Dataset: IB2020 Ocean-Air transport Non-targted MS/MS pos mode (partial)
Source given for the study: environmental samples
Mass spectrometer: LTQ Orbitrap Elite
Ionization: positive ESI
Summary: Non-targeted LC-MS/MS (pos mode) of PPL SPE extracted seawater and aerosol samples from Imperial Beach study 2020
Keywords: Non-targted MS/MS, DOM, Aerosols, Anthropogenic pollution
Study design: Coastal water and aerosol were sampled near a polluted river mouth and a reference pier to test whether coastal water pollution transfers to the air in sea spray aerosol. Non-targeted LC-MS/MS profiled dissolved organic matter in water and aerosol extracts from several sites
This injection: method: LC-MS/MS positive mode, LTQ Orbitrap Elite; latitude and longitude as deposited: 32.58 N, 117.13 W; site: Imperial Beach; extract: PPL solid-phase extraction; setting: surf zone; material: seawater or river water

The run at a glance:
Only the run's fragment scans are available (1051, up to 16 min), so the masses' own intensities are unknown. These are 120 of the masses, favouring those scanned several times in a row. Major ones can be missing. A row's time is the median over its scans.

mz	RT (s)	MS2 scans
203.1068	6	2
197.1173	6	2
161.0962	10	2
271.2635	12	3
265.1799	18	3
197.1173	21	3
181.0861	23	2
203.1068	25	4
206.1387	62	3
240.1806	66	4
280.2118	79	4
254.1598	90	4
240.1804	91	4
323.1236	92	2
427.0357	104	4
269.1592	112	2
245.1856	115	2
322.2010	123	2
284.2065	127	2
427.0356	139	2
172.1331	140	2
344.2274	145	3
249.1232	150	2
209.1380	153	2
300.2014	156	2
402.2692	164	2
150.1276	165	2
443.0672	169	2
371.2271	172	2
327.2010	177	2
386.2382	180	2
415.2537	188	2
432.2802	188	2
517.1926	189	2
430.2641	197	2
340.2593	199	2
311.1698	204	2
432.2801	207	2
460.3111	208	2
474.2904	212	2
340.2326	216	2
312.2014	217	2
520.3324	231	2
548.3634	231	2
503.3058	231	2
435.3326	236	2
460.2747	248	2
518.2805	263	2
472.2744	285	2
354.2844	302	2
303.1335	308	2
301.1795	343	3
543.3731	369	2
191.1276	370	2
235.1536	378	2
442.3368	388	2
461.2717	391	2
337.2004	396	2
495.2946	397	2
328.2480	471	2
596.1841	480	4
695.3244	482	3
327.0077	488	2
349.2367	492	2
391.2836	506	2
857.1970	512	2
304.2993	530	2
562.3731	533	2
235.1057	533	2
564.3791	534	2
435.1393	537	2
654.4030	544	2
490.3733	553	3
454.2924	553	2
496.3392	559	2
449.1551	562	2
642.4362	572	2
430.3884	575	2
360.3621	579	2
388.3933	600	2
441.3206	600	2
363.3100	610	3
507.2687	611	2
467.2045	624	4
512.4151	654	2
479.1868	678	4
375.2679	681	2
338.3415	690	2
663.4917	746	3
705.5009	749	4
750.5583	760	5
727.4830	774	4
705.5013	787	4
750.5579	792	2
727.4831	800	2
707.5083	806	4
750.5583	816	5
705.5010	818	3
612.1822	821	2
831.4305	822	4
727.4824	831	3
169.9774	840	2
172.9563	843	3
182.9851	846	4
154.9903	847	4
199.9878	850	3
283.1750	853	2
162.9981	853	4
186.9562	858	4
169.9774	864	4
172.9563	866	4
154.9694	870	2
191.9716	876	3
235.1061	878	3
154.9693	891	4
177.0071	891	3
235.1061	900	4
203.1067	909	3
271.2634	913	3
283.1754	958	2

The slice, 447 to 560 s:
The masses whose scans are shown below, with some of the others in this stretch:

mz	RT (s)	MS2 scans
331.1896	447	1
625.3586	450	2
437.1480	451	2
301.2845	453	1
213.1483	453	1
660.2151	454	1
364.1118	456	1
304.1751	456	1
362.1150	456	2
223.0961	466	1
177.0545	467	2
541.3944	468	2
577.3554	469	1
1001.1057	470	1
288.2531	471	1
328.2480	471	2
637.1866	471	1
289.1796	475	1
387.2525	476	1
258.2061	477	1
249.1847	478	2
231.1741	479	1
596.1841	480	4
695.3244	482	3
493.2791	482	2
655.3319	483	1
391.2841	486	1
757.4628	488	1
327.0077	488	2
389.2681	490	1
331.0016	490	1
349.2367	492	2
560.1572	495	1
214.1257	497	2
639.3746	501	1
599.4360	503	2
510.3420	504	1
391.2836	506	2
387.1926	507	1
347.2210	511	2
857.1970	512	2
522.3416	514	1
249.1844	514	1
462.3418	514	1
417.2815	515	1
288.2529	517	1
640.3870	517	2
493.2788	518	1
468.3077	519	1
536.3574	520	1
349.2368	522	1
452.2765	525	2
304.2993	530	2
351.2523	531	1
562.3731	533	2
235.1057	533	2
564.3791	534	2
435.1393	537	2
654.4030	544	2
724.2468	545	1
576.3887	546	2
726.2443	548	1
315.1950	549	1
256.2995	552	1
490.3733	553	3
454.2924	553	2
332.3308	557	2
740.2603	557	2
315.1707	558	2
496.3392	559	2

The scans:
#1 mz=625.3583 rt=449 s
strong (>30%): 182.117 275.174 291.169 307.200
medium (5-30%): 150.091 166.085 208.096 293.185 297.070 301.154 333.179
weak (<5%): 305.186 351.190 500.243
Tentative composition C34H49N4O7+.
Peak formulas, by exact mass:
150.091 C9H12NO+
166.085 C9H12NO2+
182.117 C10H16NO2+
208.096 C11H14NO3+
275.174 C16H23N2O2+
291.169 C16H23N2O3+
293.185 C16H25N2O3+
297.070 C12H13N2O7+
301.154 C17H21N2O3+
307.200 C17H27N2O3+
333.179 C18H25N2O4+
351.190 C18H27N2O5+

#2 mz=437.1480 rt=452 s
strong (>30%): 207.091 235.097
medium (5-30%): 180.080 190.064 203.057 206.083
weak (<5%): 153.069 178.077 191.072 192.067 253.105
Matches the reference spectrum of Losartan carboxylic acid. Formula C22H21ClN6O2, ion [M+H]+, structure CCCCc1nc(Cl)c(C(=O)O)n1Cc1ccc(-c2ccccc2-c2nn[nH]n2)cc1.
Peak formulas, by exact mass:
153.069 C12H9+
180.080 C13H10N+
190.064 C14H8N+
203.057 C8H12ClN2O2+ (*n1c(CCCC)nc(Cl)c1C(=O)O)
207.091 C14H11N2+
235.097 C14H11N4+ (*Cc1ccc(-c2ccccc2-c2nn[nH]n2)cc1)

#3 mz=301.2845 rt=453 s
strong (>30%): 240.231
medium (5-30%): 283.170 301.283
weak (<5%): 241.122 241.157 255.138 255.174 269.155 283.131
Likely formula C17H36N2O2 ([M+H]+, ion C17H37N2O2+).
Peak formulas, by exact mass:
240.231 C15H30NO+ (C2H7NO lost)
301.283 C17H37N2O2+ precursor
Ranked candidates for C17H36N2O2 [M+H]+:
lauramidopropyl dimethylamine oxide, CCCCCCCCCCCC(=O)NCCC[N+](C)(C)[O-]: 0.49
other: 0.51

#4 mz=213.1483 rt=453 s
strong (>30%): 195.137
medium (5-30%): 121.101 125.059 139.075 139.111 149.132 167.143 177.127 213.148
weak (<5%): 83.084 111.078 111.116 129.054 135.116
Likely formula C12H20O3 ([M+H]+, ion C12H21O3+).
Peak formulas, by exact mass:
121.101 C9H13+ (C3H8O3 lost)
125.059 C7H9O2+ (C5H12O lost)
139.075 C8H11O2+ (C4H10O lost)
139.111 C9H15O+ (C3H6O2 lost)
149.132 C11H17+ (CH2O2 + H2O lost)
167.143 C11H19O+ (CH2O2 lost)
177.127 C12H17O+ (2 H2O lost)
195.137 C12H19O2+ (H2O lost)
213.148 C12H21O3+ precursor

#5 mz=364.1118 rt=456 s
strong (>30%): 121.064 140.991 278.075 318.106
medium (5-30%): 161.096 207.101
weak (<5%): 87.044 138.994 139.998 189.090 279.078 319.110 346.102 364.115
Tentative composition C19H21ClNO4+. What was isolated is the M+2 isotope of that ion.

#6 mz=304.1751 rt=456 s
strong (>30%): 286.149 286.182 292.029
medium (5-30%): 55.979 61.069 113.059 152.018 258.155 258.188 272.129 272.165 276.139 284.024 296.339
Ion formula C14H26NO6+; adduct and structure open. This scan alone may not settle the call.

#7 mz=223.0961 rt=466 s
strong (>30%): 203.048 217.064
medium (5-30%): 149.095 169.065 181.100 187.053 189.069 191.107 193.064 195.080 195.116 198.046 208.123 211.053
Ion formula C12H15O4+; adduct and structure open. This scan alone may not settle the call.

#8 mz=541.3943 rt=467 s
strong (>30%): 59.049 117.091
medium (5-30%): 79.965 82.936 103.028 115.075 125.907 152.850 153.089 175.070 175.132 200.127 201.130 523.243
Likely PPG (9), CC(O)COC(C)COC(C)COC(C)COC(C)COC(C)COC(C)COC(C)COC(C)CO (C27H56O10, [M+H]+). Class: Organooxygen compounds.
Peak formulas, by exact mass:
59.049 C3H7O+
115.075 C6H11O2+
117.091 C6H13O2+
153.089 C9H13O2+
175.132 C9H19O3+
Ranked candidates for C27H56O10 [M+H]+:
PPG (9), CC(O)COC(C)COC(C)COC(C)COC(C)COC(C)COC(C)COC(C)COC(C)CO: 0.78
other: 0.22

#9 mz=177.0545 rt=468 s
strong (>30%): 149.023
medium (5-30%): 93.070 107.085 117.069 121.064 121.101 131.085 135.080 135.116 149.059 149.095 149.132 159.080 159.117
[M+H-H2O]+ of C10H10O4; best candidate, uncertain: Monoethyl phthalate, CCOC(=O)c1ccccc1C(=O)O.

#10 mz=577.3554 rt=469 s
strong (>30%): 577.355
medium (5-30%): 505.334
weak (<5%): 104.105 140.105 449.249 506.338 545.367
[M+Na]+ of C27H54O11; best candidate, uncertain: CCCCCCCCOCCOCCOCCOCCOCCOCCOCCOCCOCCC(=O)O.
Peak formulas, by exact mass:
505.334 C26H49O9+
577.355 C27H54NaO11+ precursor
Ranked candidates for C27H54O11 [M+Na]+:
CCCCCCCCOCCOCCOCCOCCOCCOCCOCCOCCOCCC(=O)O: 0.50
other: 0.50

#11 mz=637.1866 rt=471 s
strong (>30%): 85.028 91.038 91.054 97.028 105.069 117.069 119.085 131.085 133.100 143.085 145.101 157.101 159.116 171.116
Low-mass fragments fit 171.116 C13H15+, 159.116 C12H15+, 157.101 C12H13+, 145.101 C11H13+, 143.085 C11H11+, 133.100 C10H13+, 131.085 C10H11+, 119.085 C9H11+, 117.069 C9H9+, 105.069 C8H9+, 97.028 C5H5O2+, 91.054 C7H7+, 91.038 C3H7O3+, 85.028 C4H5O2+. Often a marker: 91.054 (benzyl or tropylium); isomers are possible. No formula scored well. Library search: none.

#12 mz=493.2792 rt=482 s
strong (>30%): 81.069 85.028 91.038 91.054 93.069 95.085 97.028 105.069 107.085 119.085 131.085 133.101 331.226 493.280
Ion formula C27H41O8+; adduct and structure open.
Peak formulas, by exact mass:
81.069 C6H9+
85.028 C4H5O2+
91.038 C3H7O3+
91.054 C7H7+
93.069 C7H9+
95.085 C7H11+
97.028 C5H5O2+
105.069 C8H9+
107.085 C8H11+
119.085 C9H11+
131.085 C10H11+
133.101 C10H13+
331.226 C21H31O3+
493.280 C27H41O8+ precursor

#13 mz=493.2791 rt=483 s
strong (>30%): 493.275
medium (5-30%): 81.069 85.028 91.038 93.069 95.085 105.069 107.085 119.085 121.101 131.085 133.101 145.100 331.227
Ion formula C27H41O8+; adduct and structure open.
Peak formulas, by exact mass:
81.069 C6H9+
85.028 C4H5O2+
91.038 C3H7O3+
93.069 C7H9+
95.085 C7H11+
105.069 C8H9+
107.085 C8H11+
119.085 C9H11+
121.101 C9H13+
131.085 C10H11+
133.101 C10H13+
145.100 C11H13+
493.275 C27H41O8+ precursor

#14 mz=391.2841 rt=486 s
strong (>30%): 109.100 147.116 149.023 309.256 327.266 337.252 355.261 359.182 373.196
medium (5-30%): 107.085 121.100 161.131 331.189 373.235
Ion formula C24H39O4+; adduct and structure open.
Peak formulas, by exact mass:
107.085 C8H11+
109.100 C8H13+
121.100 C9H13+
147.116 C11H15+
149.023 C8H5O3+
161.131 C12H17+
309.256 C23H33+
327.266 C23H35O+ (CH2O2 + H2O lost)
337.252 C24H33O+ (3 H2O lost)
355.261 C24H35O2+ (2 H2O lost)

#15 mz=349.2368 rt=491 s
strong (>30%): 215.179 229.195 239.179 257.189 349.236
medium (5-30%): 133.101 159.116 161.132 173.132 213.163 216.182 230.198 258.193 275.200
Ion formula C21H33O4+; adduct and structure open.
Peak formulas, by exact mass:
133.101 C10H13+
159.116 C12H15+
161.132 C12H17+
173.132 C13H17+
213.163 C16H21+
215.179 C16H23+
229.195 C17H25+
239.179 C18H23+
257.189 C18H25O+ (C3H8O3 lost)
275.200 C18H27O2+ (C3H6O2 lost)
349.236 C21H33O4+ precursor

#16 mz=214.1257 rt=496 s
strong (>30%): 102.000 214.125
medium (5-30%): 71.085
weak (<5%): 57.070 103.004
Best structure, with high confidence: Octhilinone, CCCCCCCCn1sccc1=O (C11H19NOS, [M+H]+).
Peak formulas, by exact mass:
71.085 C5H11+ (*CCCCC)
102.000 C3H4NOS+
214.125 C11H20NOS+ precursor
Ranked candidates for C11H19NOS [M+H]+:
Octhilinone, CCCCCCCCn1sccc1=O: 0.97
other: 0.03

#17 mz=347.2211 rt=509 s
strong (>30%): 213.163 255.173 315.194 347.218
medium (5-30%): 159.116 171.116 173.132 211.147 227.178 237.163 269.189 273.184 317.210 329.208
Ion formula C21H31O4+; adduct and structure open.
Peak formulas, by exact mass:
159.116 C12H15+
171.116 C13H15+
173.132 C13H17+
211.147 C16H19+
213.163 C16H21+
227.178 C17H23+
237.163 C18H21+
255.173 C18H23O+ (C3H8O3 lost)
269.189 C19H25O+ (C2H6O3 lost)
273.184 C18H25O2+ (C3H6O2 lost)
315.194 C20H27O3+ (CH4O lost)
317.210 C20H29O3+ (CH2O lost)
347.218 C21H31O4+ precursor

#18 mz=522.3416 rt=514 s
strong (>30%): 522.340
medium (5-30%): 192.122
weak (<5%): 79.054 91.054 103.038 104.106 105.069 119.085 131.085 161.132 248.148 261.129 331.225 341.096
Formula candidates: C29H48NO7+ 0.82. Assuming C29H48NO7+: fragment formulas: 331.225 C21H31O3+, 248.148 C11H22NO5+, 192.122 C8H18NO4+, 161.132 C12H17+, 131.085 C10H11+, 119.085 C9H11+, 105.069 C8H9+, 104.106 C5H14NO+, 103.038 C4H7O3+, 91.054 C7H7+, 79.054 C6H7+. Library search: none.

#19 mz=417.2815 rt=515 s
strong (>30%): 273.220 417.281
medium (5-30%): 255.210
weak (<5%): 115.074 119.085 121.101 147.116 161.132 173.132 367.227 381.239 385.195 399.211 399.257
Likely formula C20H42O7 ([M+Na]+, ion C20H42NaO7+). Class: Organooxygen compounds. This ion alone may not settle the call.
Peak formulas, by exact mass:
147.116 C11H15+
273.220 C19H29O+
417.281 C20H42NaO7+ precursor

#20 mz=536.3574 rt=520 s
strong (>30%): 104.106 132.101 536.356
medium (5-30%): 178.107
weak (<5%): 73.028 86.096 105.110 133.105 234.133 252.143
C30H49NO7, seen as [M+H]+: *OCC(O)COC(OCC[N+](C)(C)C)C(=O)O with * = one 20:5 acyl chain. The chain is known only by its carbons and double bonds.
Peak formulas, by exact mass:
104.106 C5H14NO+
132.101 C6H14NO2+
178.107 C7H16NO4+
234.133 C10H20NO5+
252.143 C10H22NO6+
536.356 C30H50NO7+ precursor

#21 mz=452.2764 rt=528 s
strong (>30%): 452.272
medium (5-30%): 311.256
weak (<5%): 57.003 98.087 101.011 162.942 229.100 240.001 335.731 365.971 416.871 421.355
Lipid: LPE 16:1 (C21H42NO7P, [M+H]+).
Peak formulas, by exact mass:
162.942 C3O6P+
311.256 C19H35O3+
452.272 C21H43NO7P+ precursor

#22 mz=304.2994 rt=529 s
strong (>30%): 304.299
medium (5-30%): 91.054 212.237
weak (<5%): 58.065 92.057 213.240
Benzododecinium, CCCCCCCCCCCC[N+](C)(C)Cc1ccccc1 or a close isomer (C21H38N, [M]+). Class: Benzene and substituted derivatives.
Peak formulas, by exact mass:
58.065 C3H8N+
91.054 C7H7+
212.237 C14H30N+ (C7H8 lost)
304.299 C21H38N+ precursor

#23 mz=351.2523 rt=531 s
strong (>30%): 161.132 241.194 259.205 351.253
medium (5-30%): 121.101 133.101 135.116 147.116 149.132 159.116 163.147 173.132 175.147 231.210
Probably MG 18:4, C21H34O4, as [M+H]+.
Peak formulas, by exact mass:
121.101 C9H13+
133.101 C10H13+
135.116 C10H15+
147.116 C11H15+
149.132 C11H17+
159.116 C12H15+
161.132 C12H17+
163.147 C12H19+
173.132 C13H17+
175.147 C13H19+
231.210 C17H27+
241.194 C18H25+
259.205 C18H27O+ (C3H8O3 lost)
351.253 C21H35O4+ precursor

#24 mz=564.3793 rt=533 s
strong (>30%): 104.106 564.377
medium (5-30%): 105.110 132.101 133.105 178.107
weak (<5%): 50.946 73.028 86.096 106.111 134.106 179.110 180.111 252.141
Low-mass fragments fit 132.101 C6H14NO2+, 104.106 C5H14NO+. Often a marker: 104.106 (choline); isomers are possible. Formula candidates: C34H50N3O4+ 0.11. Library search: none.

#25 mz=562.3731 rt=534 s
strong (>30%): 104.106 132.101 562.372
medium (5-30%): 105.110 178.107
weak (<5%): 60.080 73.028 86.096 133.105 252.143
Tentatively LDGCC 22:6, CCC=CCC=CCC=CCC=CCC=CCC=CCCC(=O)OCC(O)COC(OCC[N+](C)(C)C)C(=O)[O-] or a related isomer (C32H51NO7, [M+H]+).
Peak formulas, by exact mass:
104.106 C5H14NO+
132.101 C6H14NO2+
178.107 C7H16NO4+
562.372 C32H52NO7+ precursor

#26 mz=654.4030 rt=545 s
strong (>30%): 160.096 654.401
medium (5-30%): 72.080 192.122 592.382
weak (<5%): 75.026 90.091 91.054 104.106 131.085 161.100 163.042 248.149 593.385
Formula candidates: C35H60NO8S+ 0.74. Assuming C35H60NO8S+: fragment formulas: 593.385 C34H57O6S+, 592.382 C33H54NO8+, 192.122 C8H18NO4+, 163.042 C6H11O3S+, 160.096 C7H14NO3+, 131.085 C10H11+, 104.106 C5H14NO+, 91.054 C7H7+, 90.091 C4H12NO+, 75.026 C3H7S+, 72.080 C4H10N+. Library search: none.

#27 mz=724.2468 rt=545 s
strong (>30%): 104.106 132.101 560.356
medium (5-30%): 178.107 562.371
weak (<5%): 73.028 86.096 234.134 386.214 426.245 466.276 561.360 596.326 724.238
Low-mass fragments fit 132.101 C6H14NO2+, 104.106 C5H14NO+. Often a marker: 104.106 (choline); isomers are possible. No formula scored well. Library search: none.

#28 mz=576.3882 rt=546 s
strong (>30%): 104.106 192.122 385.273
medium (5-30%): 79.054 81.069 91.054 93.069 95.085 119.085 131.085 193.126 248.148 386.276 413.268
Tentative composition C33H54NO7+.
Peak formulas, by exact mass:
79.054 C6H7+
81.069 C6H9+
91.054 C7H7+
93.069 C7H9+
95.085 C7H11+
104.106 C5H14NO+
119.085 C9H11+
131.085 C10H11+
192.122 C8H18NO4+
248.148 C11H22NO5+
385.273 C25H37O3+
413.268 C26H37O4+

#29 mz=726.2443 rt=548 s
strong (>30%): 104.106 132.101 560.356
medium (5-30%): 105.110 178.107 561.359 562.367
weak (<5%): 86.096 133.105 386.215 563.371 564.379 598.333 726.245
Low-mass fragments fit 132.101 C6H14NO2+, 104.106 C5H14NO+. Often a marker: 104.106 (choline); isomers are possible. No formula scored well. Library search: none.

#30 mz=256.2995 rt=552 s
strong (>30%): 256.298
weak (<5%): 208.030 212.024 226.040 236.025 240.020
Tentative composition C17H38N+.

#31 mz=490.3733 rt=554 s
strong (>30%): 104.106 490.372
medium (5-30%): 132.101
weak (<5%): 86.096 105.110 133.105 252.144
Likely LDGCC 16:0, CCCCCCCCCCCCCCCC(=O)OCC(O)COC(OCC[N+](C)(C)C)C(=O)[O-] or a close isomer (C26H51NO7, [M+H]+).
Peak formulas, by exact mass:
104.106 C5H14NO+
132.101 C6H14NO2+
490.372 C26H52NO7+ precursor

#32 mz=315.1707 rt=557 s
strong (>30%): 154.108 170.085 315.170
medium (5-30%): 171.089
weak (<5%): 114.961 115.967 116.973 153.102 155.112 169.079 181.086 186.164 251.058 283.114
Low-mass fragments fit 154.108 C6H12N5+, 153.102 C8H13N2O+. No formula scored well. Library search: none.

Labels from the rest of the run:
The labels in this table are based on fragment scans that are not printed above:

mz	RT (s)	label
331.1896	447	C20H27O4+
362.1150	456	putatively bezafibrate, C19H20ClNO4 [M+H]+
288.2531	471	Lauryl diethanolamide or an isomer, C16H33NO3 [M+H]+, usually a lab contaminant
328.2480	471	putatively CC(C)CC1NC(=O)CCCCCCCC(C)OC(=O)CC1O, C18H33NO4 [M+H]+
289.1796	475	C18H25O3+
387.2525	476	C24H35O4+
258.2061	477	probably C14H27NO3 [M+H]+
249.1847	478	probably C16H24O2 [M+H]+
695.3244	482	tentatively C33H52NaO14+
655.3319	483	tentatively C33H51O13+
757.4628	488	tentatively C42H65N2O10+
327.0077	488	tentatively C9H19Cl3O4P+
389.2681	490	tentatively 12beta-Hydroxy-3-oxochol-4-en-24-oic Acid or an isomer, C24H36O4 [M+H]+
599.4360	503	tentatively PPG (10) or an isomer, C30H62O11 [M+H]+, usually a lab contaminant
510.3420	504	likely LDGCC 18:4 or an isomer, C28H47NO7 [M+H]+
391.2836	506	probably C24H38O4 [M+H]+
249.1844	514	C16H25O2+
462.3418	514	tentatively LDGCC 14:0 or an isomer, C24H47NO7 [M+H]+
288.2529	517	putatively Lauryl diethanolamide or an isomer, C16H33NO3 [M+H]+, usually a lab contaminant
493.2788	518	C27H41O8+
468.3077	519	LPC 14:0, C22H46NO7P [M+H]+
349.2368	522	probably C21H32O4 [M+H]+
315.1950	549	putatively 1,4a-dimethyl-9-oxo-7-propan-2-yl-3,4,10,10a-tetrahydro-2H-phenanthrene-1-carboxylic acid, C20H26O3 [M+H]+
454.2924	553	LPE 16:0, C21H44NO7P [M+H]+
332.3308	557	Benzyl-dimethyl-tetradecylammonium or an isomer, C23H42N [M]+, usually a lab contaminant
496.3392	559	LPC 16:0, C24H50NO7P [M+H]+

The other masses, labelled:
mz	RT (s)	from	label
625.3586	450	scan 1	tentatively C34H49N4O7+
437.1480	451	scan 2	putatively Losartan carboxylic acid, C22H21ClN6O2 [M+H]+
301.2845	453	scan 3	probably C17H36N2O2 [M+H]+
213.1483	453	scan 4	probably C12H20O3 [M+H]+
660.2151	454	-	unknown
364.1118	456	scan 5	perhaps an isotope peak of C19H21ClNO4+
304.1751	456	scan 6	probably C14H26NO6+
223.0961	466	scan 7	probably C12H15O4+
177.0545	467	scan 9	tentatively Monoethyl phthalate, C10H10O4 [M+H-H2O]+, usually a lab contaminant
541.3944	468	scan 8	likely PPG (9), C27H56O10 [M+H]+, usually a lab contaminant
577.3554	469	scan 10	tentatively CCCCCCCCOCCOCCOCCOCCOCCOCCOCCOCCOCCC(=O)O, C27H54O11 [M+Na]+, usually a lab contaminant
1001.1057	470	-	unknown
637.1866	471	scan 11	unknown
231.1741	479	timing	probably [M+H-H2O]+ of the molecule that gives 249.1847 (C16H24O2)
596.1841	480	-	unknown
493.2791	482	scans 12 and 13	C27H41O8+
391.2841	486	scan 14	C24H39O4+
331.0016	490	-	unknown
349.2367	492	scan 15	C21H33O4+
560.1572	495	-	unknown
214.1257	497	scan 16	Octhilinone, C11H19NOS [M+H]+, usually a lab contaminant
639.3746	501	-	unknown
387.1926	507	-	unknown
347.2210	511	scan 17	C21H31O4+
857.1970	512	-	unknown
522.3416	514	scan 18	unknown
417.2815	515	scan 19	probably C20H42O7 [M+Na]+
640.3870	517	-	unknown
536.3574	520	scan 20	probably C30H49NO7 [M+H]+
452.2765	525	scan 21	LPE 16:1, C21H42NO7P [M+H]+
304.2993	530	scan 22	Benzododecinium or an isomer, C21H38N [M]+, usually a lab contaminant
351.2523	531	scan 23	likely MG 18:4, C21H34O4 [M+H]+
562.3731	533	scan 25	tentatively LDGCC 22:6 or an isomer, C32H51NO7 [M+H]+
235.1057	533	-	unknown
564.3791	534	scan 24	unknown
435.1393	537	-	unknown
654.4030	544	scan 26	unknown
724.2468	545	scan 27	unknown
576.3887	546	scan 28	tentatively C33H54NO7+
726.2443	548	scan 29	unknown
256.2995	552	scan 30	tentatively C17H38N+
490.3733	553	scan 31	likely LDGCC 16:0 or an isomer, C26H51NO7 [M+H]+
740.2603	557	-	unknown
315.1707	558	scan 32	unknown

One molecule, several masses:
- At 478 s, 2 masses probably come from one molecule, C16H24O2: 249.1847 [M+H]+ and 231.1741 [M+H-H2O]+.